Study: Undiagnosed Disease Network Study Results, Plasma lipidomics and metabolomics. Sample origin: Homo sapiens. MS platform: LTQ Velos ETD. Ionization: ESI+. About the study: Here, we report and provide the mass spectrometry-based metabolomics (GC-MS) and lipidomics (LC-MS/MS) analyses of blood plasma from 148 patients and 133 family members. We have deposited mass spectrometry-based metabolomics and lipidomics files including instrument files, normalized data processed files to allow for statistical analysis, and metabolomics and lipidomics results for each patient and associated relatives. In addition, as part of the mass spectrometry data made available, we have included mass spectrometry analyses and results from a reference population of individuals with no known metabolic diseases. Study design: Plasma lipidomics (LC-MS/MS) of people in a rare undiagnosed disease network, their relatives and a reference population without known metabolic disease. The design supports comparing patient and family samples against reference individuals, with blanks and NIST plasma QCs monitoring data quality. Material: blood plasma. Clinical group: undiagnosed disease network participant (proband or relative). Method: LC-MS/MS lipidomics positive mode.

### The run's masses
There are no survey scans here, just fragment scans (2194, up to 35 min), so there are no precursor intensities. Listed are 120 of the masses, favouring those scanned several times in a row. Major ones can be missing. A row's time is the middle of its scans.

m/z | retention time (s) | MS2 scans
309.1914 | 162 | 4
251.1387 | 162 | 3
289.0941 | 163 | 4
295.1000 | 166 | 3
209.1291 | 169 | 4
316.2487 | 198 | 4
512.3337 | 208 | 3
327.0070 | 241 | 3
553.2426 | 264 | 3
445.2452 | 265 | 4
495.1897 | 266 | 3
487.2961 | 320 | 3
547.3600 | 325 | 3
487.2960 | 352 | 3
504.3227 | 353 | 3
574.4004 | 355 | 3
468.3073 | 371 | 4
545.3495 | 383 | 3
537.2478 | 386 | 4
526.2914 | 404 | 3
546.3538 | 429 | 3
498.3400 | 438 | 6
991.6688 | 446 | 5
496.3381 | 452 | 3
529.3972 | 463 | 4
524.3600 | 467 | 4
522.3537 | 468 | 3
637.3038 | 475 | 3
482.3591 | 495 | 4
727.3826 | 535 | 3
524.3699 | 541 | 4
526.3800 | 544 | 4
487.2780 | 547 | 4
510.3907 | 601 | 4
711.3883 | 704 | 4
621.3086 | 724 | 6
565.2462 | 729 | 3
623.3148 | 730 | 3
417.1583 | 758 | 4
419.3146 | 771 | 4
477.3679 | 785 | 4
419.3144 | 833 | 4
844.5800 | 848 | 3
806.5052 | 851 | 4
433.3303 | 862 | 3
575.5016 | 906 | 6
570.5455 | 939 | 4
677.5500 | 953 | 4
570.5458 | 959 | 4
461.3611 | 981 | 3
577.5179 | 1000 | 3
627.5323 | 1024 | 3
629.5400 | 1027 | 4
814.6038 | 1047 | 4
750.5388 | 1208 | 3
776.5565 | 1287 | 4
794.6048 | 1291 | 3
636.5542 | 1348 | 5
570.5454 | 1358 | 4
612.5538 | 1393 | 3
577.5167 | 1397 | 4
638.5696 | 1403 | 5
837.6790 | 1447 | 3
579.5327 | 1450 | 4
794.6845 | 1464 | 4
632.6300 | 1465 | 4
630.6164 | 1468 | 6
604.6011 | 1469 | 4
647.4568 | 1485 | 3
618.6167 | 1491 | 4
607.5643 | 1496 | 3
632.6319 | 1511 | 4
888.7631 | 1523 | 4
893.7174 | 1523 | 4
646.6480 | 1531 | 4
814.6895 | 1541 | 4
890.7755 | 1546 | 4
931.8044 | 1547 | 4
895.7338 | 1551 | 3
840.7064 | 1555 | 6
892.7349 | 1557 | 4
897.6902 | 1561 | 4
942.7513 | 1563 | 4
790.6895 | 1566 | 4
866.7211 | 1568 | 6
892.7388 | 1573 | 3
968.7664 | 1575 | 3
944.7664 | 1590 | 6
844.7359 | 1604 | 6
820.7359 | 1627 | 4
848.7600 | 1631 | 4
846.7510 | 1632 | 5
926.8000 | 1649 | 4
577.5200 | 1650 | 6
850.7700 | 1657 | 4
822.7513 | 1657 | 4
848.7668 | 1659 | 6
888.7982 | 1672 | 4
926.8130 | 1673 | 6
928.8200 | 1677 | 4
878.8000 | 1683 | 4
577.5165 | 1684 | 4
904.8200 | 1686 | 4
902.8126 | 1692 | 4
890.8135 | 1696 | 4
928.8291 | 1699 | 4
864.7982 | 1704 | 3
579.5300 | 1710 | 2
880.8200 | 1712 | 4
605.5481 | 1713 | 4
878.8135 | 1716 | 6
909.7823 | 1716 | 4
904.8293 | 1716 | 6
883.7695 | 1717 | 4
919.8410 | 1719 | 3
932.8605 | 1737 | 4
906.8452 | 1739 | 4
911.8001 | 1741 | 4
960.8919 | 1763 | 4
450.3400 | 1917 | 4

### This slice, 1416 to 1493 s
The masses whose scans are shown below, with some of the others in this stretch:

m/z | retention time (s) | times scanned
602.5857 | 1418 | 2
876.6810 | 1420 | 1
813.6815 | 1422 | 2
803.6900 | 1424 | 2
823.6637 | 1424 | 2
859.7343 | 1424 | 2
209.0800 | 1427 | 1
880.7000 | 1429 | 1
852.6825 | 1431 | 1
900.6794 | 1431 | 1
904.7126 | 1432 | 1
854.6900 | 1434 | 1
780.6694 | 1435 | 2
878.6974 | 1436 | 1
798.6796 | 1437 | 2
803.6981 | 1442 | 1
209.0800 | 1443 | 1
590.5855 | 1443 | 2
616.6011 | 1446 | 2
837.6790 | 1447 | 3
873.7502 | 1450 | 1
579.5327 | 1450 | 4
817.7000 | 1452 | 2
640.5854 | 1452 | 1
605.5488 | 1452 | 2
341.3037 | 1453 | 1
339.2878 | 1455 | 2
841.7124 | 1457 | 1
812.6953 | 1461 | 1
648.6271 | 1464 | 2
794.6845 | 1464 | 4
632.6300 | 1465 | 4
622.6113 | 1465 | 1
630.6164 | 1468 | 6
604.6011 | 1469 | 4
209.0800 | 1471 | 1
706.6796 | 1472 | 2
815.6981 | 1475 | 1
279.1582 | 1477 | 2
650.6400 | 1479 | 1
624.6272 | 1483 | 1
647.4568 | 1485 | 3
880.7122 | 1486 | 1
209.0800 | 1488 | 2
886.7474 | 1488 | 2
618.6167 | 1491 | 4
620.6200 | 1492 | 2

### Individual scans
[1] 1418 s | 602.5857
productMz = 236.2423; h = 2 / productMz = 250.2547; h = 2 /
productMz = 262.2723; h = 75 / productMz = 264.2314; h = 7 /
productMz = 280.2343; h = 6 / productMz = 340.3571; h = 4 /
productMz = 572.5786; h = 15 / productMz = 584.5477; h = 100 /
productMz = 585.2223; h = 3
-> The ion is C40H76NO2+. A better scan would help confirm this.

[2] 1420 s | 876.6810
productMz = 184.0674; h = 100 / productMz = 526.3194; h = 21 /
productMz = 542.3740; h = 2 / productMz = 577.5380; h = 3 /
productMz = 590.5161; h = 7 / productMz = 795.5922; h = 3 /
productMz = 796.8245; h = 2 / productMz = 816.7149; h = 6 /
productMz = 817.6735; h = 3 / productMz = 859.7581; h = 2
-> Tentative composition C52H95NO7P+. A better scan would help confirm this. Much of the strong signal is not assigned to this ion.

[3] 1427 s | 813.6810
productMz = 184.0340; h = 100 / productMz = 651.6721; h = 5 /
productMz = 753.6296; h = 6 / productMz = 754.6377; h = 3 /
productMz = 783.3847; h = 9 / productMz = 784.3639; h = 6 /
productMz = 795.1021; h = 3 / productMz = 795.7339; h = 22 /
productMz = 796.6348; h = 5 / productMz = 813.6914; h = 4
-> Tentative composition C47H94N2O6P+. A better scan would help confirm this. Much of the strong signal is not assigned to this ion.

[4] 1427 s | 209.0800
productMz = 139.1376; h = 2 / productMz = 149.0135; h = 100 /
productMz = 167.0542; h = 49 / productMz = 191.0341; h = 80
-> Tentative composition C11H13O4+. Much of the strong signal is not assigned to this ion.

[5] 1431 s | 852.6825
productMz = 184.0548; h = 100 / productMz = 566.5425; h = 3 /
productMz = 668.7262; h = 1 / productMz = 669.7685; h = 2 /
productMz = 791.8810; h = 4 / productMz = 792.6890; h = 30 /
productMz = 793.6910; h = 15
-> Tentative composition C50H95NO7P+. A better scan would help confirm this.

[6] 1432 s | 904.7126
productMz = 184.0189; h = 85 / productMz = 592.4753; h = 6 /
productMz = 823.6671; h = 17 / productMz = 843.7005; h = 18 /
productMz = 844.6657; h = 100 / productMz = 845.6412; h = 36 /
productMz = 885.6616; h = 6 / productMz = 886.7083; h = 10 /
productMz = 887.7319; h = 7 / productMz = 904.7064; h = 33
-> Tentative composition C54H99NO7P+. A better scan would help confirm this.
Peak assignments:
- 843.7005 = C53H96O5P+ (loss of CH3NO2)
- 844.6657 = C52H93O6P+•
- 845.6412 = C51H90O7P+ (loss of C3H9N)
- 904.7064 = C54H99NO7P+ precursor

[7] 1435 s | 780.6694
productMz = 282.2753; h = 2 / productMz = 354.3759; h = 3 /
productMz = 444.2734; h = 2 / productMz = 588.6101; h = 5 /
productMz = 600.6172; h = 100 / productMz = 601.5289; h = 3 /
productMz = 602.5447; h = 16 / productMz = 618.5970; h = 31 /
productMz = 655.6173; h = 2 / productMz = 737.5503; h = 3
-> A weak lead: HexCer 41:1;O2, C47H91NO8, [M+H-H2O]+.
Peak assignments:
- 618.5970 = C44H76N+

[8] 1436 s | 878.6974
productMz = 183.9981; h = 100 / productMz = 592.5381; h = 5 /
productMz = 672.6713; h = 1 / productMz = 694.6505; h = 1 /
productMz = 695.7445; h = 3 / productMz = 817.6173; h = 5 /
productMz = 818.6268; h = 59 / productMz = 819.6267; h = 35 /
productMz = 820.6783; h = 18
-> Tentative composition C52H97NO7P+. A better scan would help confirm this. Much of the strong signal is not assigned to this ion.

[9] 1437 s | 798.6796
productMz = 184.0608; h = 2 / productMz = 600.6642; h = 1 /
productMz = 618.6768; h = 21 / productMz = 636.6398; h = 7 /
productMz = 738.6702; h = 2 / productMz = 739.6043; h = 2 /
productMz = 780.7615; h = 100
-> The ion is C47H92NO8+. A better scan would help confirm this. Much of the strong signal is not assigned to this ion.

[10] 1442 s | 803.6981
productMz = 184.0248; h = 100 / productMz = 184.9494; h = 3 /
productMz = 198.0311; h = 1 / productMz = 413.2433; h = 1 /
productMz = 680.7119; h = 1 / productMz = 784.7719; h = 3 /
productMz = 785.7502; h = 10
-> A weak lead: SM 41:0;O2, C46H95N2O6P, [M+H]+. A better scan would help confirm this.

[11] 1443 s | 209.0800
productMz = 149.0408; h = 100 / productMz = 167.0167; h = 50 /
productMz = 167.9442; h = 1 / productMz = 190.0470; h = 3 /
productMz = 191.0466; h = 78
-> Reads as siloxane background ion. A better scan would help confirm this.

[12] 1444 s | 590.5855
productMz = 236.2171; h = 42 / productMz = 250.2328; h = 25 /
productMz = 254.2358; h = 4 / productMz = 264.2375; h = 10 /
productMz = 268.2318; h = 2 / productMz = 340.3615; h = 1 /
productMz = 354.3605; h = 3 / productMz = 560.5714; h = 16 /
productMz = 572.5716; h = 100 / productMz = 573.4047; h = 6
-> The ion is C39H76NO2+. A better scan would help confirm this.

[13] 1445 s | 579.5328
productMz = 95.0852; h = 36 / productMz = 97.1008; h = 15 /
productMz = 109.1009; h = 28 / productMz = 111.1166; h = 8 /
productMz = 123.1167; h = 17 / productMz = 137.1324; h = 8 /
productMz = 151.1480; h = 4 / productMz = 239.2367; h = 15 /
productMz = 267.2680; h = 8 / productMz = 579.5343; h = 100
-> Tentative composition C37H71O4+.
Peak assignments:
- 95.0852 = C7H11+
- 97.1008 = C7H13+
- 109.1009 = C8H13+
- 111.1166 = C8H15+
- 123.1167 = C9H15+
- 137.1324 = C10H17+
- 151.1480 = C11H19+
- 239.2367 = C16H31O+
- 267.2680 = C18H35O+
- 579.5343 = C37H71O4+ precursor

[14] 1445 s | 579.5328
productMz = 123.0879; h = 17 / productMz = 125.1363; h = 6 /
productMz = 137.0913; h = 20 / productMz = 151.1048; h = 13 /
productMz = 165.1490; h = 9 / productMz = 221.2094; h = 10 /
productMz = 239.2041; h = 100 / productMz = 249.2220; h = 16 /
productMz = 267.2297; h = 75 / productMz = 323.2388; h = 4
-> The ion is C37H71O4+. A better scan would help confirm this.

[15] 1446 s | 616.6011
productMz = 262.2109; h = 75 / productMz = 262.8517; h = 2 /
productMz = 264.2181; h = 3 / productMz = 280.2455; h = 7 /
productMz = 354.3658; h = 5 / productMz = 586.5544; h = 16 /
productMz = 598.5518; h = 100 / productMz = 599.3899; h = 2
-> The ion is C41H78NO2+. A better scan would help confirm this. Much of the strong signal is not assigned to this ion.

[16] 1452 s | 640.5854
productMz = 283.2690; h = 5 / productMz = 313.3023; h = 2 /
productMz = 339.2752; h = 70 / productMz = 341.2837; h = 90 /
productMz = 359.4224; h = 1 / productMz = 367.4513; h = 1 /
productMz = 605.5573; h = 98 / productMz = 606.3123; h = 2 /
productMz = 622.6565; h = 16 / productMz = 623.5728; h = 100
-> Tentative composition C39H78NO5+.

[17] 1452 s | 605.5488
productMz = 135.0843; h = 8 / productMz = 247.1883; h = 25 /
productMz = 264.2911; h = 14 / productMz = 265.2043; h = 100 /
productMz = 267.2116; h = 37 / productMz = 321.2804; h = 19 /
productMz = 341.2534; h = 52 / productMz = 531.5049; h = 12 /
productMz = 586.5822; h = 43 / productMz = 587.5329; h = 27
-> Tentative composition C39H73O4+. A better scan would help confirm this.

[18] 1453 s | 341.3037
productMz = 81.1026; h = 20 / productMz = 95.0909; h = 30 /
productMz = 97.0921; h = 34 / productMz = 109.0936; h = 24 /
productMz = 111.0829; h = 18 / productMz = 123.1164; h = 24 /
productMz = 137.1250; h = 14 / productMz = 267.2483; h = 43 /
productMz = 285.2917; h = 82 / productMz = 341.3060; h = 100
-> Tentative composition C21H41O3+. A better scan would help confirm this. Much of the strong signal is not assigned to this ion.

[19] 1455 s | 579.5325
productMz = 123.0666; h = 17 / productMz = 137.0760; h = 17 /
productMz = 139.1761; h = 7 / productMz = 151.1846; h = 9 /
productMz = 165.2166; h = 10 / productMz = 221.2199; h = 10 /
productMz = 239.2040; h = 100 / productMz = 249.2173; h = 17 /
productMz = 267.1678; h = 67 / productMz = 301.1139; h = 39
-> The ion is C37H71O4+. A better scan would help confirm this.

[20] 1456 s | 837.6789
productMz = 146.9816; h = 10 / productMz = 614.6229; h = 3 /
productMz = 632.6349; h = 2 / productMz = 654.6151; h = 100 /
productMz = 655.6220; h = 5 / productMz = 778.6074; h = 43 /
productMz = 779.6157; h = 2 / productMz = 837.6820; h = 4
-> Probably SM 42:1;O2, C47H95N2O6P, as [M+Na]+.
Peak assignments:
- 146.9816 = C2H5NaO4P+
- 778.6074 = C44H86NNaO6P+ (loss of C3H9N)
- 837.6820 = C47H95N2NaO6P+ precursor

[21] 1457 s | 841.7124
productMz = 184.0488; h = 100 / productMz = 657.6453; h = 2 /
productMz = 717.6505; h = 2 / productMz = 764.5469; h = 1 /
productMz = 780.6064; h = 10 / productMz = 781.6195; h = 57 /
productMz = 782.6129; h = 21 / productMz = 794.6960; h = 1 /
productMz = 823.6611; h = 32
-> Tentative composition C49H98N2O6P+. A better scan would help confirm this.

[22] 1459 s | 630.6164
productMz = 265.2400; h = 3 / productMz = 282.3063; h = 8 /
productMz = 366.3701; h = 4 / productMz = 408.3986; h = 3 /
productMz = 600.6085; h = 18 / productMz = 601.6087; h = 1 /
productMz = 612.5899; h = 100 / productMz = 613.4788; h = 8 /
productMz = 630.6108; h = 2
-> Tentative composition C42H80NO2+. This ion alone may not settle the call.

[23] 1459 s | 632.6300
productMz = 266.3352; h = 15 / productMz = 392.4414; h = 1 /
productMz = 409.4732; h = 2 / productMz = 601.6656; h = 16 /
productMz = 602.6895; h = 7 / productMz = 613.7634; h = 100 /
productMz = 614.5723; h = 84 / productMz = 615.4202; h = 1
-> Reads as inorganic or metal-containing ion.

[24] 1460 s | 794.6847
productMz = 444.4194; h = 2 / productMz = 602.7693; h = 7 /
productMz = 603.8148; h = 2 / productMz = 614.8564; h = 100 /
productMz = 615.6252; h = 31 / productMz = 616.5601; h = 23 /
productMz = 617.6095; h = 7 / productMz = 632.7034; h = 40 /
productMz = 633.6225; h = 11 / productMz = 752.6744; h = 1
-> The ion is C48H92NO7+. A better scan would help confirm this.

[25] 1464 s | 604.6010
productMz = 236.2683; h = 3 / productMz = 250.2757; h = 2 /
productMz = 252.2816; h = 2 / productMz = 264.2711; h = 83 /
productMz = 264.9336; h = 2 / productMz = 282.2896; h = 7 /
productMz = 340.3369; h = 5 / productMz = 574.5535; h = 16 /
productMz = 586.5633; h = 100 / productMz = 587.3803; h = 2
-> The ion is C40H78NO2+. A better scan would help confirm this.

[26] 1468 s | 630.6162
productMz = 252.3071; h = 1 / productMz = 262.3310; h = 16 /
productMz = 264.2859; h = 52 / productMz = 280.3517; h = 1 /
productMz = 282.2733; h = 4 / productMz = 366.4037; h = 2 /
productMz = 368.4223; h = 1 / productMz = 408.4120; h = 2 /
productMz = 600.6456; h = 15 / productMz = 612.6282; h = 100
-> Reads as inorganic or metal-containing ion.

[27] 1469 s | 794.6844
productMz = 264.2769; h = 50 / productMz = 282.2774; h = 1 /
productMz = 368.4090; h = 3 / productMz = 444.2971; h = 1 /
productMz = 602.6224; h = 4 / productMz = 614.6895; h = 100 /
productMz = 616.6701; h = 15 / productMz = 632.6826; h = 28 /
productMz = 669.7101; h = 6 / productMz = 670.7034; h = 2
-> The ion is C48H92NO7+. A better scan would help confirm this.

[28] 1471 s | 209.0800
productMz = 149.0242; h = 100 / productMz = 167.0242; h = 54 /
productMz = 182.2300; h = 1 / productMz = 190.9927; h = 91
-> Reads as calcium adduct ion (CaC5H17N2O4+). A better scan would help confirm this.

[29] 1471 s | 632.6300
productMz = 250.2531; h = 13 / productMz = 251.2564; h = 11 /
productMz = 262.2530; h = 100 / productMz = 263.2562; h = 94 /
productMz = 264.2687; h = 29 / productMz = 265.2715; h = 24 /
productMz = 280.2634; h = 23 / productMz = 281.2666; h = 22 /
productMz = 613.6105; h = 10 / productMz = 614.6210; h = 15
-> Probably Cer 42:1;O2, C42H83NO3, as [M+H-H2O]+. A better scan would help confirm this.
Peak assignments:
- 250.2531 = C17H32N+
- 262.2530 = C18H32N+
- 264.2687 = C18H34N+
- 280.2634 = C18H34NO+
- 614.6210 = C42H80NO+ (loss of H2O)

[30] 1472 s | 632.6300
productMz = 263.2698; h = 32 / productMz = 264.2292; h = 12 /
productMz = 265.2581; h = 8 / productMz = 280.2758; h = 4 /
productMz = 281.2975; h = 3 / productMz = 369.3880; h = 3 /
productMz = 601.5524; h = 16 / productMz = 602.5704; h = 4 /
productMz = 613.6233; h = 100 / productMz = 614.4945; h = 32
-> The ion is C42H82NO2+. A better scan would help confirm this. Much of the strong signal is not assigned to this ion.

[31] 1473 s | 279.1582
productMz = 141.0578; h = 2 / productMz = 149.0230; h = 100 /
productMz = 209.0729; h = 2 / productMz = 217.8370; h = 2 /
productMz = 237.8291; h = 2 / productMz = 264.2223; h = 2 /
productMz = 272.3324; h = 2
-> Likely formula C16H22O4 ([M+H]+, ion C16H23O4+). Likely class: Benzene and substituted derivatives.
Possible structures for C16H22O4 [M+H]+ (probability):
- Dibutyl phthalate, CCCCOC(=O)c1ccccc1C(=O)OCCCC (0.29)
- Diisobutyl phthalate, CC(C)COC(=O)c1ccccc1C(=O)OCC(C)C (0.09)
- Octyl hydrogen phthalate, CCCCCCCCOC(=O)c1ccccc1C(=O)O (0.07)
- not listed (0.55)
Peak assignments:
- 149.0230 = C8H5O3+ (loss of C8H18O)

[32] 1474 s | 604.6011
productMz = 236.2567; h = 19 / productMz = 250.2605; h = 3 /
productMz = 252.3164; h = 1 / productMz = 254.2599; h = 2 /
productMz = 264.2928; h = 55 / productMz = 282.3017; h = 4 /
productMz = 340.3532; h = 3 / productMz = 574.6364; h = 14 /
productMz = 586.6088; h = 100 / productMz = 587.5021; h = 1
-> Tentative composition C40H78NO2+. A better scan would help confirm this. Much of the strong signal is not assigned to this ion.

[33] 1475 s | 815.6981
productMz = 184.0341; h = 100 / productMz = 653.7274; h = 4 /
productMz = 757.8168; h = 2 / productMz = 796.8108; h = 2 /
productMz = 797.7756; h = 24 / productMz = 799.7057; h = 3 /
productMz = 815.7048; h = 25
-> The ion is C47H96N2O6P+. A better scan would help confirm this. Much of the strong signal is not assigned to this ion.

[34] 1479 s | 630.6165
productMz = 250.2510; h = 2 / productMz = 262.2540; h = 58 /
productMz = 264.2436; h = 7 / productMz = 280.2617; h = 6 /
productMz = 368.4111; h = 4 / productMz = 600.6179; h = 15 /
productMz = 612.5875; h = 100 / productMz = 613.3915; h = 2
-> Tentative composition C42H80NO2+. A better scan would help confirm this.

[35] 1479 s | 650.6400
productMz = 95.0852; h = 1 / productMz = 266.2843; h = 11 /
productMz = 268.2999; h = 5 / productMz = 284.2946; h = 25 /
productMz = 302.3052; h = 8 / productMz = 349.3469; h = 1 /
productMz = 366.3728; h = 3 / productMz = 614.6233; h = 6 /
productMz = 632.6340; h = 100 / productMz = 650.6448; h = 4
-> A weak lead: Cer 42:1;O2, C42H83NO3, [M+H]+.
Peak assignments:
- 266.2843 = C18H36N+
- 268.2999 = C18H38N+
- 284.2946 = C18H38NO+
- 302.3052 = C18H40NO2+
- 614.6233 = C42H80NO+ (loss of 2 H2O)
- 632.6340 = C42H82NO2+ (loss of H2O)
- 650.6448 = C42H84NO3+ precursor

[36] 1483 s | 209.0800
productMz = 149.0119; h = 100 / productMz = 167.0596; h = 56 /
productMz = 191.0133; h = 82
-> Tentative composition C11H13O4+. A better scan would help confirm this. Much of the strong signal is not assigned to this ion.

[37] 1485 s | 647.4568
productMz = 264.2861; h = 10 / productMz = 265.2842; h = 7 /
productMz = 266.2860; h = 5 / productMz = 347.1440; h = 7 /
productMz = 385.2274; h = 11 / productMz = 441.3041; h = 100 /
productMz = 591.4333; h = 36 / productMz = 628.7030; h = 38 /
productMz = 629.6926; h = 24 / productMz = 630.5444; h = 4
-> Tentative composition C42H64O3P+. A better scan would help confirm this.

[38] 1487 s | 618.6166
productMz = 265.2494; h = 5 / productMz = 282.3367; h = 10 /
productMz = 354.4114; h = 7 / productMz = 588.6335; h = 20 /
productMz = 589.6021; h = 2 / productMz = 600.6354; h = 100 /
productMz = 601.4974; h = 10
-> Tentative composition C41H80NO2+. A better scan would help confirm this. Much of the strong signal is not assigned to this ion.

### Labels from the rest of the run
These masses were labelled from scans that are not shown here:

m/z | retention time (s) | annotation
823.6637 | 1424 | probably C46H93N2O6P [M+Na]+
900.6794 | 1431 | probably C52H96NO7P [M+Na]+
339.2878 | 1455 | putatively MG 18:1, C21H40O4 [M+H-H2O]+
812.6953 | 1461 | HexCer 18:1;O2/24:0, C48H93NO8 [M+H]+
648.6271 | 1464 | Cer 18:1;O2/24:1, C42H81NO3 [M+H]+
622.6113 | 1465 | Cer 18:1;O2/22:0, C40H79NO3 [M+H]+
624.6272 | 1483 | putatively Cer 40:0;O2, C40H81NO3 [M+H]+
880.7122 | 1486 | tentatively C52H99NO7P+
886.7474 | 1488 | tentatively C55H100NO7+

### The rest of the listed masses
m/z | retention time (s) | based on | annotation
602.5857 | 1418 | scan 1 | probably C40H76NO2+
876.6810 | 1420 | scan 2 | tentatively C52H95NO7P+ (the spectrum may be mixed)
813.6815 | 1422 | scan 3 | tentatively C47H94N2O6P+ (the spectrum may be mixed)
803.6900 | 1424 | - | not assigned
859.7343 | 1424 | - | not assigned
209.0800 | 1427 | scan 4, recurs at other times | tentatively C11H13O4+ (the spectrum may be mixed) (perhaps background, or a peak's tail)
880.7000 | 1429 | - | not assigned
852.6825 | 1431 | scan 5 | tentatively C50H95NO7P+
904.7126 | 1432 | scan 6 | tentatively C54H99NO7P+
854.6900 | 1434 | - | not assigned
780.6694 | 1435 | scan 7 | tentatively HexCer 41:1;O2, C47H91NO8 [M+H-H2O]+
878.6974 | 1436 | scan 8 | tentatively C52H97NO7P+ (the spectrum may be mixed)
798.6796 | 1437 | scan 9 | probably C47H92NO8+ (the spectrum may be mixed)
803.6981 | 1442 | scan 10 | tentatively SM 41:0;O2, C46H95N2O6P [M+H]+
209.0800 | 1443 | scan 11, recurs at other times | probably a siloxane background ion (perhaps background, or a peak's tail)
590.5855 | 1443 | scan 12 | probably C39H76NO2+
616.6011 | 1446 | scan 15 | probably C41H78NO2+ (the spectrum may be mixed)
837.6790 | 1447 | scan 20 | likely SM 42:1;O2, C47H95N2O6P [M+Na]+
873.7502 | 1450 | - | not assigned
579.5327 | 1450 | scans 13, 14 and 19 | tentatively C37H71O4+
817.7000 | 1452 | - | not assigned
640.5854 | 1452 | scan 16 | tentatively C39H78NO5+
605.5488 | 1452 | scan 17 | tentatively C39H73O4+
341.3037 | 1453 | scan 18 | tentatively C21H41O3+ (the spectrum may be mixed)
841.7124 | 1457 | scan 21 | tentatively C49H98N2O6P+
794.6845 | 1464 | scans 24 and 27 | probably C48H92NO7+
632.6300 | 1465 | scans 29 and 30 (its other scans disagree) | likely Cer 42:1;O2, C42H83NO3 [M+H-H2O]+
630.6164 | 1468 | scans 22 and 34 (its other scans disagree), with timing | probably [M+H-H2O]+ of the molecule that gives 648.6271 (Cer 18:1;O2/24:1)
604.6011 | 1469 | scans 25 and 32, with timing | probably [M+H-H2O]+ of the molecule that gives 622.6113 (Cer 18:1;O2/22:0)
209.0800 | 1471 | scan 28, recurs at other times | probably a calcium adduct ion (perhaps background, or a peak's tail)
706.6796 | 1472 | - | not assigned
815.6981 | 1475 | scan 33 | probably C47H96N2O6P+ (the spectrum may be mixed)
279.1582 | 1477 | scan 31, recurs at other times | probably C16H22O4 [M+H]+ (perhaps background, or a peak's tail)
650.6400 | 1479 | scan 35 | tentatively Cer 42:1;O2, C42H83NO3 [M+H]+
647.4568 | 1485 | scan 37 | tentatively C42H64O3P+
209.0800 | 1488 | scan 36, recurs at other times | tentatively C11H13O4+ (the spectrum may be mixed) (perhaps background, or a peak's tail)
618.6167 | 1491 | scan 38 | tentatively C41H80NO2+ (the spectrum may be mixed)
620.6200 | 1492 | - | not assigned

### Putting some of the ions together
- At 1464 s, 2 masses probably come from one molecule, Cer 18:1;O2/24:1 (C42H81NO3): 648.6271 [M+H]+ and 630.6164 [M+H-H2O]+.
- At 1465 s, 2 masses probably come from one molecule, Cer 18:1;O2/22:0 (C40H79NO3): 622.6113 [M+H]+ and 604.6011 [M+H-H2O]+.